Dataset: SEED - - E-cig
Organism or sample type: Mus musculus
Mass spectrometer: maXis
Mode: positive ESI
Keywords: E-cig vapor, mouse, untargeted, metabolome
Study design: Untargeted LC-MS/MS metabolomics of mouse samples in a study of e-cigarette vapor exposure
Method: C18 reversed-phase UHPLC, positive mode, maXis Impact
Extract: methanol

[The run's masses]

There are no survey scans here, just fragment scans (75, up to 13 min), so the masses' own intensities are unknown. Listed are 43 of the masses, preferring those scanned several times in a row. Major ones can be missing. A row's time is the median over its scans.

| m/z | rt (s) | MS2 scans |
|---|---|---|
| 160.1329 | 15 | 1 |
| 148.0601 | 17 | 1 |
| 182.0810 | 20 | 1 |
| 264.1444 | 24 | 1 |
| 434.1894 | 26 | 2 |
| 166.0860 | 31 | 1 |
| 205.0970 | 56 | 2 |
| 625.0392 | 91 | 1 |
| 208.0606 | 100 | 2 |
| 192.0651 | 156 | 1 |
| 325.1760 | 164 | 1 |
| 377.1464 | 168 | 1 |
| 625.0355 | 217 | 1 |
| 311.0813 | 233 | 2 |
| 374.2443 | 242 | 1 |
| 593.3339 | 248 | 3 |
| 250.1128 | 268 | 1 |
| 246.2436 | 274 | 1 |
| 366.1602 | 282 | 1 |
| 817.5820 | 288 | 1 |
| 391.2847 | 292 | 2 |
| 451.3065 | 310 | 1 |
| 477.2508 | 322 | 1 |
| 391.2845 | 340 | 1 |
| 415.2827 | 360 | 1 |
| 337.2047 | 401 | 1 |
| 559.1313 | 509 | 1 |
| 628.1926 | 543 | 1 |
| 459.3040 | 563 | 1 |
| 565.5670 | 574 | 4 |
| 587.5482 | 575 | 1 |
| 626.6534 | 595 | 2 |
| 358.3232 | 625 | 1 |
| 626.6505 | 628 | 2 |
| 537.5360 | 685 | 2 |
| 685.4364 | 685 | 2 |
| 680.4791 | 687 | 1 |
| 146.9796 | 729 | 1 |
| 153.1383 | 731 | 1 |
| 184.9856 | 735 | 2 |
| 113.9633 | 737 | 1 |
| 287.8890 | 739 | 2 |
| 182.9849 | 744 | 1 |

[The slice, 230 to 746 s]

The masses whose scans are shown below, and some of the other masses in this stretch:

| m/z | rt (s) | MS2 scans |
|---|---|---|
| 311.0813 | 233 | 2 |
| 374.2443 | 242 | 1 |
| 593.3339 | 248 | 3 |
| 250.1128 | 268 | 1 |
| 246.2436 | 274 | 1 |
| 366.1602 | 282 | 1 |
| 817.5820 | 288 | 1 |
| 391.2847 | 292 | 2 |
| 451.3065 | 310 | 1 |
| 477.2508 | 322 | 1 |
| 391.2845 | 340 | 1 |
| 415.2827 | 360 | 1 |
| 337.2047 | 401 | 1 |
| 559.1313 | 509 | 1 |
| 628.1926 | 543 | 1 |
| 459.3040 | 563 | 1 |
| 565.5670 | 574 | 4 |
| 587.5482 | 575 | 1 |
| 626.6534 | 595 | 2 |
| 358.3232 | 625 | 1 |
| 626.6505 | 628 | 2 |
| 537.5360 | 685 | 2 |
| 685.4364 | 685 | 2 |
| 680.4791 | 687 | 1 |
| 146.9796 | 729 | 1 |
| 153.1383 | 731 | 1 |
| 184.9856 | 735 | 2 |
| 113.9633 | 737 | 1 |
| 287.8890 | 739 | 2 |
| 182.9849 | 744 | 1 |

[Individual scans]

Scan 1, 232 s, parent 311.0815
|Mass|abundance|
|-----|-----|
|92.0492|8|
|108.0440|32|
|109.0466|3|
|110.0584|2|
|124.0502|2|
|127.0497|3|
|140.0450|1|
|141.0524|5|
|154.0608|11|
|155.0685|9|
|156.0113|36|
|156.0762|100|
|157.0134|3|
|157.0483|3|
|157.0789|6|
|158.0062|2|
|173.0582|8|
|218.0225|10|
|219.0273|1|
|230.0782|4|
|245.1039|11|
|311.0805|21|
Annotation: [M+H]+ of C12H14N4O4S, probably Sulfadimethoxine, COc1cc(NS(=O)(=O)c2ccc(N)cc2)nc(OC)n1.
Annotated peaks:
- 311.0805 C12H15N4O4S+ precursor
- 245.1039 C12H13N4O2+
- 218.0225 C6H8N3O4S+ from *S(=O)(=O)Nc1cc(OC)nc(OC)n1
- 156.0762 C6H10N3O2+ from *Nc1cc(OC)nc(OC)n1
- 156.0113 C6H6NO2S+ from *S(=O)(=O)c1ccc(N)cc1
- 154.0608 C6H8N3O2+ from *Nc1cc(OC)nc(OC)n1
- 108.0440 C6H6NO+
- 92.0492 C6H6N+ from *c1ccc(N)cc1
Possible structures for C12H14N4O4S [M+H]+ (probability):
- Sulfadimethoxine, COc1cc(NS(=O)(=O)c2ccc(N)cc2)nc(OC)n1 0.79
- sulphamoprine, COc1cc(OC)nc(NS(=O)(=O)c2ccc(N)cc2)n1 0.09
- Sulfadoxine, COc1ncnc(NS(=O)(=O)c2ccc(N)cc2)c1OC 0.05
- other 0.07

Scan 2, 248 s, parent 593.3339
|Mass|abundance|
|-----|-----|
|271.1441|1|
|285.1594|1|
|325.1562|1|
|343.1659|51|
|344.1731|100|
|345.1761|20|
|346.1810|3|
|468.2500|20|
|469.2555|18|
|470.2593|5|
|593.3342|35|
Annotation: Likely formula C33H44N4O6 ([M+H]+, ion C33H45N4O6+). Likely class: Tetrapyrroles and derivatives.
Annotated peaks:
- 593.3342 C33H45N4O6+ precursor
- 469.2555 C28H37O6+
- 344.1731 C22H22N3O+
Possible structures for C33H44N4O6 [M+H]+ (probability):
- CCC1=C(C)C(Cc2[nH]c(C=C3N=C(CC4NC(=O)C(C)C4CC)C(C)=C3CCC(=O)O)c(CCC(=O)O)c2C)NC1=O (in silico) 0.16
- other 0.84

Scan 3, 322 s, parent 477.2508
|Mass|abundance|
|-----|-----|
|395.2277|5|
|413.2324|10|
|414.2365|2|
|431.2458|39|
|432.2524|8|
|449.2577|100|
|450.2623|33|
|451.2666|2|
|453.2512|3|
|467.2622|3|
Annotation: Mass differences fit CH2O2 to 431.2458, CH2O2 + H2O to 413.2324.

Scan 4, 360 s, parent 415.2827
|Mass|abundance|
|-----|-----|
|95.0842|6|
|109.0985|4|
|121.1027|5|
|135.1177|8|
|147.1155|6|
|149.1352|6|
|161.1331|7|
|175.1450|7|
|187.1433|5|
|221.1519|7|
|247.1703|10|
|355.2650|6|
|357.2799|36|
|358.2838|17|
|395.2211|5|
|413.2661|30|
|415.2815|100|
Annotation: [M+Na]+ of C24H40O4; probably Deoxycholic acid, CC(CCC(=O)O)C1CCC2C3CCC4CC(O)CCC4(C)C3CC(O)C12C or a near isomer.
Annotated peaks:
- 415.2815 C24H40NaO4+ precursor
- 357.2799 C24H37O2+
- 355.2650 C24H35O2+
- 247.1703 C16H23O2+
- 161.1331 C12H17+
- 147.1155 C11H15+
- 135.1177 C10H15+
- 95.0842 C7H11+
Possible structures for C24H40O4 [M+Na]+ (probability):
- Deoxycholic acid, CC(CCC(=O)O)C1CCC2C3CCC4CC(O)CCC4(C)C3CC(O)C12C 0.38
- ChenoDeoxyCholic acid, CC(CCC(=O)O)C1CCC2C3C(O)CC4CC(O)CCC4(C)C3CCC12C 0.08
- CC(CCC(=O)O)C1CCC2C3CCC4CC(O)CCC4(C)C3C(O)CC12C 0.06
- 1beta,3alpha-Dihydroxy-5beta-cholan-24-oic Acid, CC(CCC(=O)O)C1CCC2C3CCC4CC(O)CC(O)C4(C)C3CCC12C 0.04
- Avideoxycholic acid, CC(CCC(=O)O)C1C(O)CC2C3CCC4CC(O)CCC4(C)C3CCC21C 0.03
- other 0.41

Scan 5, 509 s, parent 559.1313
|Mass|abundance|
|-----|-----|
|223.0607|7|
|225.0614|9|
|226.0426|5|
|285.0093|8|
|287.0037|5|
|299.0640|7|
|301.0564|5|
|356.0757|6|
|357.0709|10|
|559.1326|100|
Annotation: Likely siloxane background ion. A better scan would help confirm this.

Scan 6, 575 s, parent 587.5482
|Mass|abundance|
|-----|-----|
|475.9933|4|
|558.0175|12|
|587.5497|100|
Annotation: The ion is C36H72N2NaO2+. Another ion of the same compound would help confirm this.

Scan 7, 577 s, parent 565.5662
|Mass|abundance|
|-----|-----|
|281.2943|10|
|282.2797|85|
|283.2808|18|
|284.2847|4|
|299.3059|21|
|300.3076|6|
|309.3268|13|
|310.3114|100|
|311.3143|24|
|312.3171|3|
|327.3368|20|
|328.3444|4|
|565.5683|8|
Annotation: [M+H]+ of C36H72N2O2; probably N-[2-(hexadecanoylamino)ethyl]octadecanamide, CCCCCCCCCCCCCCCCCC(=O)NCCNC(=O)CCCCCCCCCCCCCCC or a near isomer. Likely class: Fatty Acyls.
Annotated peaks:
- 565.5683 C36H73N2O2+ precursor
- 327.3368 C20H43N2O+
- 310.3114 C20H40NO+
- 309.3268 C20H41N2+
- 299.3059 C18H39N2O+
- 282.2797 C18H36NO+
- 281.2943 C18H37N2+

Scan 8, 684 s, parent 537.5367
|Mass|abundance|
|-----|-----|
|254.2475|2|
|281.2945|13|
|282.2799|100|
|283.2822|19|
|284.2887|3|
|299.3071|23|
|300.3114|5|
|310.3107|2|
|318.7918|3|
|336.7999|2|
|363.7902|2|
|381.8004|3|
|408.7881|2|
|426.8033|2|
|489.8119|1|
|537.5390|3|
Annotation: Tentatively N-[2-(hexadecanoylamino)ethyl]hexadecanamide, CCCCCCCCCCCCCCCC(=O)NCCNC(=O)CCCCCCCCCCCCCCC or a related isomer (C34H68N2O2, [M+H]+). Likely class: Fatty Acyls.
Annotated peaks:
- 537.5390 C34H69N2O2+ precursor
- 299.3071 C18H39N2O+
- 282.2799 C18H36NO+
- 281.2945 C18H37N2+

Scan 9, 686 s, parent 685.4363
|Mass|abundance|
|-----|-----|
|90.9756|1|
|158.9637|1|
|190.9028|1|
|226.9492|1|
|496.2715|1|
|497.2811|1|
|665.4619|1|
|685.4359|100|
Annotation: Best ion formula, uncertain: C42H63NaO4P+. Another ion of the same compound would help confirm this.

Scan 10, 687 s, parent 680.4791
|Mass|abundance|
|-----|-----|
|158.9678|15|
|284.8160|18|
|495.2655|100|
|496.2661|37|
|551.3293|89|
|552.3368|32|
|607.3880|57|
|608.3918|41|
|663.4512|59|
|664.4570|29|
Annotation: [M+NH4]+ of C42H63O4P, probably Tris(2,4-di-tert-butylphenyl)phosphate, CC(C)(C)c1ccc(OP(=O)(Oc2ccc(C(C)(C)C)cc2C(C)(C)C)Oc2ccc(C(C)(C)C)cc2C(C)(C)C)c(C(C)(C)C)c1.
Annotated peaks:
- 663.4512 C42H64O4P+
- 607.3880 C38H56O4P+
- 552.3368 C34H49O4P+•
- 551.3293 C34H48O4P+
- 495.2655 C30H40O4P+
Possible structures for C42H63O4P [M+NH4]+ (probability):
- Tris(2,4-di-tert-butylphenyl)phosphate, CC(C)(C)c1ccc(OP(=O)(Oc2ccc(C(C)(C)C)cc2C(C)(C)C)Oc2ccc(C(C)(C)C)cc2C(C)(C)C)c(C(C)(C)C)c1 0.79
- other 0.21

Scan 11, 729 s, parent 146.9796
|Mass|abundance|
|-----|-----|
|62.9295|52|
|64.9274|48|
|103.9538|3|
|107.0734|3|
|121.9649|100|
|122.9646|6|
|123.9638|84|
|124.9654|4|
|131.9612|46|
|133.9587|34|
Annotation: Likely inorganic or metal-containing ion.

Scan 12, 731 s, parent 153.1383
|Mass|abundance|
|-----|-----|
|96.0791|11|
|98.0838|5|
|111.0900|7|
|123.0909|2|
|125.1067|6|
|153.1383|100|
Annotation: The ion is C9H17N2+.

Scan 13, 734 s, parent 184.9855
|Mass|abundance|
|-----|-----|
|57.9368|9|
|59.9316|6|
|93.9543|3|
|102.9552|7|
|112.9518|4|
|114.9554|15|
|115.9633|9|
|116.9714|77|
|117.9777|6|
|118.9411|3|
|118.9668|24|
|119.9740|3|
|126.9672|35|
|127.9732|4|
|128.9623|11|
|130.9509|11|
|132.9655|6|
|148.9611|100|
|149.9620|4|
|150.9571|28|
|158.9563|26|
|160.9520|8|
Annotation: Likely inorganic or metal-containing ion.

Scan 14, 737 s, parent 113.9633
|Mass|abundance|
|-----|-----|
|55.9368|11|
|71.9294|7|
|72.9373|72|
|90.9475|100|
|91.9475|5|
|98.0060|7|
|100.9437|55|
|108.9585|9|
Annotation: Likely inorganic or metal-containing ion.

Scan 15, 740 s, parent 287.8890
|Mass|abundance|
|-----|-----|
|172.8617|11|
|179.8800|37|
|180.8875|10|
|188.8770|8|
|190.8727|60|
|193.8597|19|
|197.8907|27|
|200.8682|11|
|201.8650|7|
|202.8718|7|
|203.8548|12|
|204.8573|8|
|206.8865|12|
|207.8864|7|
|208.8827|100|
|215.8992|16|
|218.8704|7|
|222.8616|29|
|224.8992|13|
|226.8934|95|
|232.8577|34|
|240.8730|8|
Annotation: Likely inorganic or metal-containing ion.

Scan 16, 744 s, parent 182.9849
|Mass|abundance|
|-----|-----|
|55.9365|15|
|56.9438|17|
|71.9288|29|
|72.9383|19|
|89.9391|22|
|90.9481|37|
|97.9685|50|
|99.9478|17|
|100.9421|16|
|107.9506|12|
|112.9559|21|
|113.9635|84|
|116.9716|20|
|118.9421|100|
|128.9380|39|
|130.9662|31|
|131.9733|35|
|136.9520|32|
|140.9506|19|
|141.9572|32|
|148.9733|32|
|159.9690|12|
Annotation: Likely inorganic or metal-containing ion.

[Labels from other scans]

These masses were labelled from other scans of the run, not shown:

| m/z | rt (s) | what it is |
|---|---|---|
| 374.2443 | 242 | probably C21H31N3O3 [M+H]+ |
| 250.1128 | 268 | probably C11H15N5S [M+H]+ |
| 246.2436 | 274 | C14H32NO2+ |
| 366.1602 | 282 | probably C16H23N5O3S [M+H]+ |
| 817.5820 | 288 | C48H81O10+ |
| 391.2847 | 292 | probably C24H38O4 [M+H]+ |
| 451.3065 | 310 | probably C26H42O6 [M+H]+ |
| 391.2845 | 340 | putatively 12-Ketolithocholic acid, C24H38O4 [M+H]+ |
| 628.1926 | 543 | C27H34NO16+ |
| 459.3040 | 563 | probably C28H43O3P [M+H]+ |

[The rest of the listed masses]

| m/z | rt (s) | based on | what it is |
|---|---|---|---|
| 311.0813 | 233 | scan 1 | likely Sulfadimethoxine, C12H14N4O4S [M+H]+, often an added standard |
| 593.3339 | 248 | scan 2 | probably C33H44N4O6 [M+H]+ |
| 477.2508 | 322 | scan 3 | unknown |
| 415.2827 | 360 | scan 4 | likely Deoxycholic acid or an isomer, C24H40O4 [M+Na]+ |
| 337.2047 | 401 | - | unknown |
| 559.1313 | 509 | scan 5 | probably a siloxane background ion |
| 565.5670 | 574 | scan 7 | likely N-[2-(hexadecanoylamino)ethyl]octadecanamide or an isomer, C36H72N2O2 [M+H]+, usually a lab contaminant |
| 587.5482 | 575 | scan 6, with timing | probably [M+Na]+ of the molecule that gives 565.5670 (likely N-[2-(hexadecanoylamino)ethyl]octadecanamide or an isomer), usually a lab contaminant |
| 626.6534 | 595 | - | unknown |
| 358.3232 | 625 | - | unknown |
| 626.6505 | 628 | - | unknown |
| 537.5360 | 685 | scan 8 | tentatively N-[2-(hexadecanoylamino)ethyl]hexadecanamide or an isomer, C34H68N2O2 [M+H]+, usually a lab contaminant |
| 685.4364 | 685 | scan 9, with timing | probably [M+Na]+ of the molecule that gives 680.4791 (likely Tris(2,4-di-tert-butylphenyl)phosphate), usually a lab contaminant |
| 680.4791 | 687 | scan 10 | likely Tris(2,4-di-tert-butylphenyl)phosphate, C42H63O4P [M+NH4]+, usually a lab contaminant |
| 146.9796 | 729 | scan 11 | probably an inorganic or metal-containing ion |
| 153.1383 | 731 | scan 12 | probably C9H17N2+ |
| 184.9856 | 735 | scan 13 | probably an inorganic or metal-containing ion |
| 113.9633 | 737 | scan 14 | probably an inorganic or metal-containing ion |
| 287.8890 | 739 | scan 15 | probably an inorganic or metal-containing ion |
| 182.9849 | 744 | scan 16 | probably an inorganic or metal-containing ion |

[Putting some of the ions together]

- At 574 s, 2 masses probably come from one molecule, likely N-[2-(hexadecanoylamino)ethyl]octadecanamide or an isomer (C36H72N2O2), usually a lab contaminant: 565.5670 [M+H]+ and 587.5482 [M+Na]+.
- At 687 s, 2 masses probably come from one molecule, likely Tris(2,4-di-tert-butylphenyl)phosphate (C42H63O4P), usually a lab contaminant: 680.4791 [M+NH4]+ and 685.4364 [M+Na]+.